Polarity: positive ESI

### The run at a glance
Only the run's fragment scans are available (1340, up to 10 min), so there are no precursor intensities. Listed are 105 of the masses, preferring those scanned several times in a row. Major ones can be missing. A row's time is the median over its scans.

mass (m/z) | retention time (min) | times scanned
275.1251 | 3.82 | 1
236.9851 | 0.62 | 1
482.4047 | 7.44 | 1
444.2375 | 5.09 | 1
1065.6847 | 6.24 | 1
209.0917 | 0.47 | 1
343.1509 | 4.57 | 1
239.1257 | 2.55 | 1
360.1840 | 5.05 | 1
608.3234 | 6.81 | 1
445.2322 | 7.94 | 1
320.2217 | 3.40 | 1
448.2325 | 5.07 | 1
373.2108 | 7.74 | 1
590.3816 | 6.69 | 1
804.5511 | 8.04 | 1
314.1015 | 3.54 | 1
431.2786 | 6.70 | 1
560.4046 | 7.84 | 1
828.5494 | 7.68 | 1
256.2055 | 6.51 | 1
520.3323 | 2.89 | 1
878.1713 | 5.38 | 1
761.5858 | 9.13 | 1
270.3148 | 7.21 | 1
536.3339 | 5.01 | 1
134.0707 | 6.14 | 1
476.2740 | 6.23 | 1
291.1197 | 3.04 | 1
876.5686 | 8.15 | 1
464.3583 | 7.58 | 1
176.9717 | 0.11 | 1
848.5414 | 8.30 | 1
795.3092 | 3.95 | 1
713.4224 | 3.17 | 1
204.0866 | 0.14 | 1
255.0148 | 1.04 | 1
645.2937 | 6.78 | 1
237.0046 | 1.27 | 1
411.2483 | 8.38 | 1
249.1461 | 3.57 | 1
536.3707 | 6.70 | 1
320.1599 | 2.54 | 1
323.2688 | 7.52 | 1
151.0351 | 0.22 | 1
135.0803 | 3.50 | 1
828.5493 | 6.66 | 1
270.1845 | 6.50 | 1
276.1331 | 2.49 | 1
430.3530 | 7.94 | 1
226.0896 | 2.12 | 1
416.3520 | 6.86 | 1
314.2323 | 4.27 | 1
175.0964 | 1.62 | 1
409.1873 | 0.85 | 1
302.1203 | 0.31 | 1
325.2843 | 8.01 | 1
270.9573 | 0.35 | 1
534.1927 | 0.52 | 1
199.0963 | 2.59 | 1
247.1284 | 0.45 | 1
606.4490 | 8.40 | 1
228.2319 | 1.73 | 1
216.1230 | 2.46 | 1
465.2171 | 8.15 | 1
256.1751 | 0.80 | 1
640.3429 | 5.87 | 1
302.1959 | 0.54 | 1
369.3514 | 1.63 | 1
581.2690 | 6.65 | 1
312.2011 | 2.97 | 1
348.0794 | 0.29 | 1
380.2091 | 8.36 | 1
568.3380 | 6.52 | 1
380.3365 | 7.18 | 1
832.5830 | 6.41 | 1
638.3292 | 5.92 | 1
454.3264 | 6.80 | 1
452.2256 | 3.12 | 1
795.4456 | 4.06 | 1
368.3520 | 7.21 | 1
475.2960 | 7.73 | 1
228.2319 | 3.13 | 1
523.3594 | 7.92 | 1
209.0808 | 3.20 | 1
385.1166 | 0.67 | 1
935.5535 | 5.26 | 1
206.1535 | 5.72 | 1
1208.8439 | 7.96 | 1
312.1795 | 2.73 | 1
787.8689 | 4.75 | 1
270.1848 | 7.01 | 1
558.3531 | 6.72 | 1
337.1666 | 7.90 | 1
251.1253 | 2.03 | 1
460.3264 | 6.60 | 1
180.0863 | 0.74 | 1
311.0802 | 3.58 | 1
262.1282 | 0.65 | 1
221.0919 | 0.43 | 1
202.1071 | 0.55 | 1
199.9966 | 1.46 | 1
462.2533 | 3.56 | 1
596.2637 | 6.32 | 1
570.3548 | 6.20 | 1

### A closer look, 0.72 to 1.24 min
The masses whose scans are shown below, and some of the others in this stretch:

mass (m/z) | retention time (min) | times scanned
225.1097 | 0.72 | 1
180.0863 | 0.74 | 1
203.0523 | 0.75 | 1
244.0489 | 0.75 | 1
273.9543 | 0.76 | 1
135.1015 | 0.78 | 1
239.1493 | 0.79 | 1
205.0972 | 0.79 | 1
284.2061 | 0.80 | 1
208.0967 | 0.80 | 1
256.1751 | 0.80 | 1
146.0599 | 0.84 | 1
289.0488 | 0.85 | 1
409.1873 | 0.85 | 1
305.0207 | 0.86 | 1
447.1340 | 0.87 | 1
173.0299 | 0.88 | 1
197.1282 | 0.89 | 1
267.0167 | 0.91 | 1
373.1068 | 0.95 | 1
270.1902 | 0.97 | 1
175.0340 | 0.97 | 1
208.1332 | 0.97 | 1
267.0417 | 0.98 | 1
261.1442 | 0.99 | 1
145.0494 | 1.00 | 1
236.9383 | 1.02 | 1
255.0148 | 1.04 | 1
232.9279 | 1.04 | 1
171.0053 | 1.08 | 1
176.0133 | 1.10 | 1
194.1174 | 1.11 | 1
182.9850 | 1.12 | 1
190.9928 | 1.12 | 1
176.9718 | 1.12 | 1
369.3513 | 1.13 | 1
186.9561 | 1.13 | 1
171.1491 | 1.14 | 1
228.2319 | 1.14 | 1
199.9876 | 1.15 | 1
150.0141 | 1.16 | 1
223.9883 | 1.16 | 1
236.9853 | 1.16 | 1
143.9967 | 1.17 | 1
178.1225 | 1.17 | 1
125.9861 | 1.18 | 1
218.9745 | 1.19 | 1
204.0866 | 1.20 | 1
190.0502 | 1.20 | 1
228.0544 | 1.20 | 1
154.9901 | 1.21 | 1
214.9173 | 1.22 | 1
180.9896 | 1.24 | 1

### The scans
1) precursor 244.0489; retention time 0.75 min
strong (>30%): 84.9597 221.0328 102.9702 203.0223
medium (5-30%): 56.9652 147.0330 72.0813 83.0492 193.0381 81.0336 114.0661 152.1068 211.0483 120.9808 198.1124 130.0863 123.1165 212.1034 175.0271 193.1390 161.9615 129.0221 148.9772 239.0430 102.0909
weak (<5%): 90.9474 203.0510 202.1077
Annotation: Reads as calcium adduct ion (CaC8H14NO5+). Estimated probability 0.68.

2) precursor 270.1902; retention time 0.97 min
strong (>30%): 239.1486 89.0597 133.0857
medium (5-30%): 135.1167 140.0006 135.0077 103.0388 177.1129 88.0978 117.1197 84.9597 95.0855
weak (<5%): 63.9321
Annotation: [M+NH4]+ of C11H24O6; best candidate, uncertain: 2,5,8,11,14-Pentaoxahexadecan-16-ol, COCCOCCOCCOCCOCCO. Estimated probability 0.60. Likely class: Organooxygen compounds.
Annotated peaks:
- 239.1486 = C10H23O6+ (loss of CH5N)
- 177.1129 = C8H17O4+
- 135.1167 = C10H15+
- 133.0857 = C6H13O3+
- 103.0388 = C4H7O3+
- 95.0855 = C7H11+
- 89.0597 = C4H9O2+
Candidates for C11H24O6 [M+NH4]+, with the chance of each:
- 2,5,8,11,14-Pentaoxahexadecan-16-ol, COCCOCCOCCOCCOCCO (60%)
- something else (40%)

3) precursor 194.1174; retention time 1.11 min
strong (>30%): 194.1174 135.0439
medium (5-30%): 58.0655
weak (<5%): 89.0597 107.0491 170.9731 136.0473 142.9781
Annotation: [M]+ of C11H16NO2; best candidate, uncertain: (4-carboxyphenyl)methyl-trimethylazanium, C[N+](C)(C)Cc1ccc(C(=O)O)cc1. Estimated probability 0.57.
Annotated peaks:
- 194.1174 = C11H16NO2+ precursor
- 135.0439 = C8H7O2+ (loss of C3H9N)
- 107.0491 = C7H7O+ (loss of C4H9NO)
- 58.0655 = C3H8N+ (loss of C8H8O2)
Candidates for C11H16NO2 [M]+, with the chance of each:
- (4-carboxyphenyl)methyl-trimethylazanium, C[N+](C)(C)Cc1ccc(C(=O)O)cc1 (57%)
- (3-carboxyphenyl)methyl-trimethylazanium, C[N+](C)(C)Cc1cccc(C(=O)O)c1 (6%)
- something else (37%)

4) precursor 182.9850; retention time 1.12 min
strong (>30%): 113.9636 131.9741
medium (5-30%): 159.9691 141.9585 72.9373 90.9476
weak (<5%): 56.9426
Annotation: Likely inorganic or metal-containing ion. Estimated probability 0.80.

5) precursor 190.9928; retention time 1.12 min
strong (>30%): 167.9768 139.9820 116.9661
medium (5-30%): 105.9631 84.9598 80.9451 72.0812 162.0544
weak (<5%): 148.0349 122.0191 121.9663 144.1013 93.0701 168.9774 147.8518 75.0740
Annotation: Likely inorganic or metal-containing ion. Estimated probability 0.80.

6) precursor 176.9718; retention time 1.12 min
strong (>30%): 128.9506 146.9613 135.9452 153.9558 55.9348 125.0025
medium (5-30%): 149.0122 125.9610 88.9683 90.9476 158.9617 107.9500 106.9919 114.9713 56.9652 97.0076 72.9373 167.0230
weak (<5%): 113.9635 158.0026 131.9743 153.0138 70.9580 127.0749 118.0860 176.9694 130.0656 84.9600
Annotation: Likely inorganic or metal-containing ion. Estimated probability 0.80.

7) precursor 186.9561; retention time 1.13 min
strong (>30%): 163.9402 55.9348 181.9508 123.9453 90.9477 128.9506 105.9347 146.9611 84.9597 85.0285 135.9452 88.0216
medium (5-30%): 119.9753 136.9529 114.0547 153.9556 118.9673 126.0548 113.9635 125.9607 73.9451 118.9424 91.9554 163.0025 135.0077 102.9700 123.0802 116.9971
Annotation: Likely inorganic or metal-containing ion. Estimated probability 0.80.

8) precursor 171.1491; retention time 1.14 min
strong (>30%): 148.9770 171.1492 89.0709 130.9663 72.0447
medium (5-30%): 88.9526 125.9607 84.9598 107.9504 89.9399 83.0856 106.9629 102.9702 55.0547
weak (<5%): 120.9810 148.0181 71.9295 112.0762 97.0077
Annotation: Best ion formula, uncertain: C9H19N2O+. Some main peaks are unassigned, so the spectrum may be mixed.

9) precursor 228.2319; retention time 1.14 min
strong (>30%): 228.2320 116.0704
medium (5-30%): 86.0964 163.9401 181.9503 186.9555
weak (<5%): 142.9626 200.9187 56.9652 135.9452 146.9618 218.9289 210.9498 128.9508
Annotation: Best ion formula, uncertain: C14H30NO+. This scan alone may not settle the call.

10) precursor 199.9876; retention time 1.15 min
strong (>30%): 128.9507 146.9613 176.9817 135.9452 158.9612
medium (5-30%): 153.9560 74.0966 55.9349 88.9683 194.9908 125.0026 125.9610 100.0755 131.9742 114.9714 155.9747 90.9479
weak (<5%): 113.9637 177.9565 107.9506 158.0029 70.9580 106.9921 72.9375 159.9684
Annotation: Likely inorganic or metal-containing ion. Estimated probability 0.80.

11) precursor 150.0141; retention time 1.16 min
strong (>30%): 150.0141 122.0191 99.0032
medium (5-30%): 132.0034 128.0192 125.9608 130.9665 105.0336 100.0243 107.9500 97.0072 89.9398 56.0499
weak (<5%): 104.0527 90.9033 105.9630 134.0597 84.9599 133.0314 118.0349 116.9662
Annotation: Precursor loses H2O to 132.0034, CO to 122.0191. No formula scored well. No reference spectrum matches.

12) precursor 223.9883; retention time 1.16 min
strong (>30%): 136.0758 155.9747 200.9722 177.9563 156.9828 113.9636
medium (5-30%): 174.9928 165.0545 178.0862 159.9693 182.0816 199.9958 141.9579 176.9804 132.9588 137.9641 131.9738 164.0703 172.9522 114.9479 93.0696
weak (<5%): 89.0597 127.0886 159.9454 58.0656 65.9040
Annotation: Likely inorganic or metal-containing ion. Estimated probability 0.80.

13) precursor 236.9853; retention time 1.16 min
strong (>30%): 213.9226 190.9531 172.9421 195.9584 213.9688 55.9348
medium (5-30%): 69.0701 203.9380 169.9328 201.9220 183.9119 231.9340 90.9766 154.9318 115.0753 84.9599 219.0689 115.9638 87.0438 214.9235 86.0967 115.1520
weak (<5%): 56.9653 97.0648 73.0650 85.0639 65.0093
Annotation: Likely inorganic or metal-containing ion. Estimated probability 0.80.

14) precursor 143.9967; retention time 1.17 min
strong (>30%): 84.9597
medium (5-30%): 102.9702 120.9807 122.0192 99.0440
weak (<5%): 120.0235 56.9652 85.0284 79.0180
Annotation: Likely inorganic or metal-containing ion. Estimated probability 0.80.

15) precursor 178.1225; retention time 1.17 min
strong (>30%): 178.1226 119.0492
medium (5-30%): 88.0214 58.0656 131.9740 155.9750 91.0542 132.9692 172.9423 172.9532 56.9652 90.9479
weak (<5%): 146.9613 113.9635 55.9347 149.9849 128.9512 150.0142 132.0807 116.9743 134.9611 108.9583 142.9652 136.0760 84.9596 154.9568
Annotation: The ion is C11H16NO+.

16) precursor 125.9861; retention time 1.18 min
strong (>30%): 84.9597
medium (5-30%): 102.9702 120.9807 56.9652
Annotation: Reads as calcium adduct ion (CaC3H4NO2+). Estimated probability 0.65.

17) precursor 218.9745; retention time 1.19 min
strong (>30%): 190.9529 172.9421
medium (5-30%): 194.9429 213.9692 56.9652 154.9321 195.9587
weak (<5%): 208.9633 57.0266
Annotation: Likely inorganic or metal-containing ion. Estimated probability 0.80.

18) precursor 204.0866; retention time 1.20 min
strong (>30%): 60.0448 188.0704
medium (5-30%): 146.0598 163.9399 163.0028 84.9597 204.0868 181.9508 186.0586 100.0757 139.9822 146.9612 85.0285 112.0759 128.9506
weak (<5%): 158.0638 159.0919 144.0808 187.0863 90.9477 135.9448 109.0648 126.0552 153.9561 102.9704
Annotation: The ion is C8H14NO5+. This scan alone may not settle the call. Some main peaks are unassigned, so the spectrum may be mixed.

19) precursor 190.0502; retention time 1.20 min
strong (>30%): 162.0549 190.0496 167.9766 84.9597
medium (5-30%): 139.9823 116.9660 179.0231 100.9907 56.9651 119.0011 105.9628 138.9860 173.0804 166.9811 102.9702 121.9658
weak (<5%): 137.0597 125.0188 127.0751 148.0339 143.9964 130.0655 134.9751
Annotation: Likely Kynurenic acid, O=C(O)c1cc(=O)c2ccccc2[nH]1 (C10H7NO3, [M+H]+).

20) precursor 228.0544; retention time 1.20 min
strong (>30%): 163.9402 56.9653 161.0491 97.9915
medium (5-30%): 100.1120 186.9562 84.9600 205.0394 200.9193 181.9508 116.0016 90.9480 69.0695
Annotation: Reads as calcium adduct ion (CaC8H14NO4+). Estimated probability 0.53.

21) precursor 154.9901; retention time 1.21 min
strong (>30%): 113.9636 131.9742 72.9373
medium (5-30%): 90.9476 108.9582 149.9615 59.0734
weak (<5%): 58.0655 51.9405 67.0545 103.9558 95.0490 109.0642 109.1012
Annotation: Likely inorganic or metal-containing ion. Estimated probability 0.80.

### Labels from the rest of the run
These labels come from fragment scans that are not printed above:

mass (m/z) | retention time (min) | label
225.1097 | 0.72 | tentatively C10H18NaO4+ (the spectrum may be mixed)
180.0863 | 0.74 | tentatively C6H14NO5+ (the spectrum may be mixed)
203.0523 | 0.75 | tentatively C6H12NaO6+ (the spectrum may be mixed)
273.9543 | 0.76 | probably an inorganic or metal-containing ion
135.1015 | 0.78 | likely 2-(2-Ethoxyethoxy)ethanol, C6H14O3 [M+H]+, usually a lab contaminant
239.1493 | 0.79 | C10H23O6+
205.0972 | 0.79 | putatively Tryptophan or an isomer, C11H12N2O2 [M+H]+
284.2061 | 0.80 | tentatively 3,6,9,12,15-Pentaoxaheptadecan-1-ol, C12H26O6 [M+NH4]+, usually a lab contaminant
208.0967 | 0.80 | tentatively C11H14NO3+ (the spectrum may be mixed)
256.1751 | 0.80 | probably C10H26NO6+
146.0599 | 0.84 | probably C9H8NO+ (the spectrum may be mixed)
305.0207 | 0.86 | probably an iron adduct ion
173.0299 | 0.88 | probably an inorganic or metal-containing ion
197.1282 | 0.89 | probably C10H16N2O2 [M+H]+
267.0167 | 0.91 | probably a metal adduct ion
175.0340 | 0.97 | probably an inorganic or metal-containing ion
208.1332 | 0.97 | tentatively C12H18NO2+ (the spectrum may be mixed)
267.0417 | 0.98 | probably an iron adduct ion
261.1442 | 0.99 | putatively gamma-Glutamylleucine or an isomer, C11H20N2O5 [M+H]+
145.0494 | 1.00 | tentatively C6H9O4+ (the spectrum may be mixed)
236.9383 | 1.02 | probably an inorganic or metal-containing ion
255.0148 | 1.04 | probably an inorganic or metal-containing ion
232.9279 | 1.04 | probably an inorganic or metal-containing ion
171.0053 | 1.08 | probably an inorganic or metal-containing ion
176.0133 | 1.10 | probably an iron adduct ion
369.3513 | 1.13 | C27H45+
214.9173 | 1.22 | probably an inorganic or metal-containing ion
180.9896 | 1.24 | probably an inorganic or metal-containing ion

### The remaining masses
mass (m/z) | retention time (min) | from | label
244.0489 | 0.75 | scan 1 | probably a calcium adduct ion
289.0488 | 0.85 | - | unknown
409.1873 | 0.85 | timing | probably [2M+H]+ of the molecule that gives 205.0972 (putatively Tryptophan or an isomer)
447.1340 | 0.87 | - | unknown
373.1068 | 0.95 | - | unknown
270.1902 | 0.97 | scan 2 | tentatively 2,5,8,11,14-Pentaoxahexadecan-16-ol, C11H24O6 [M+NH4]+, usually a lab contaminant
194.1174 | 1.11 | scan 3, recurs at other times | tentatively (4-carboxyphenyl)methyl-trimethylazanium, C11H16NO2 [M]+, usually a lab contaminant (perhaps background, or a peak's tail)
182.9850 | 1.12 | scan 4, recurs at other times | probably an inorganic or metal-containing ion (perhaps background, or a peak's tail)
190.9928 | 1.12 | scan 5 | probably an inorganic or metal-containing ion
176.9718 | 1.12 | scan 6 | probably an inorganic or metal-containing ion
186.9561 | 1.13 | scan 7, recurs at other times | probably an inorganic or metal-containing ion (perhaps background, or a peak's tail)
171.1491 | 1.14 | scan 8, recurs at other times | tentatively C9H19N2O+ (the spectrum may be mixed) (perhaps background, or a peak's tail)
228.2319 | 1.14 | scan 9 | tentatively C14H30NO+
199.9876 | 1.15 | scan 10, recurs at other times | probably an inorganic or metal-containing ion (perhaps background, or a peak's tail)
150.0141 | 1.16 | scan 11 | unknown
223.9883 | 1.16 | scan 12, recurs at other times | probably an inorganic or metal-containing ion (perhaps background, or a peak's tail)
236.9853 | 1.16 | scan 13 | probably an inorganic or metal-containing ion
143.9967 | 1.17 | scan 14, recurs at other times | probably an inorganic or metal-containing ion (perhaps background, or a peak's tail)
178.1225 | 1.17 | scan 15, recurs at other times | probably C11H16NO+ (perhaps background, or a peak's tail)
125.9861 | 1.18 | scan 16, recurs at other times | probably a calcium adduct ion (perhaps background, or a peak's tail)
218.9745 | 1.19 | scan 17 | probably an inorganic or metal-containing ion
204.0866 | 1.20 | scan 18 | probably C8H14NO5+ (the spectrum may be mixed)
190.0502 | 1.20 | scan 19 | likely Kynurenic acid, C10H7NO3 [M+H]+
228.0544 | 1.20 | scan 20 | probably a calcium adduct ion
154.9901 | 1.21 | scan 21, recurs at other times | probably an inorganic or metal-containing ion (perhaps background, or a peak's tail)

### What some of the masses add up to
- At 0.79 min, 2 masses probably come from one molecule, putatively Tryptophan or an isomer (C11H12N2O2): 205.0972 [M+H]+ and 409.1873 [2M+H]+.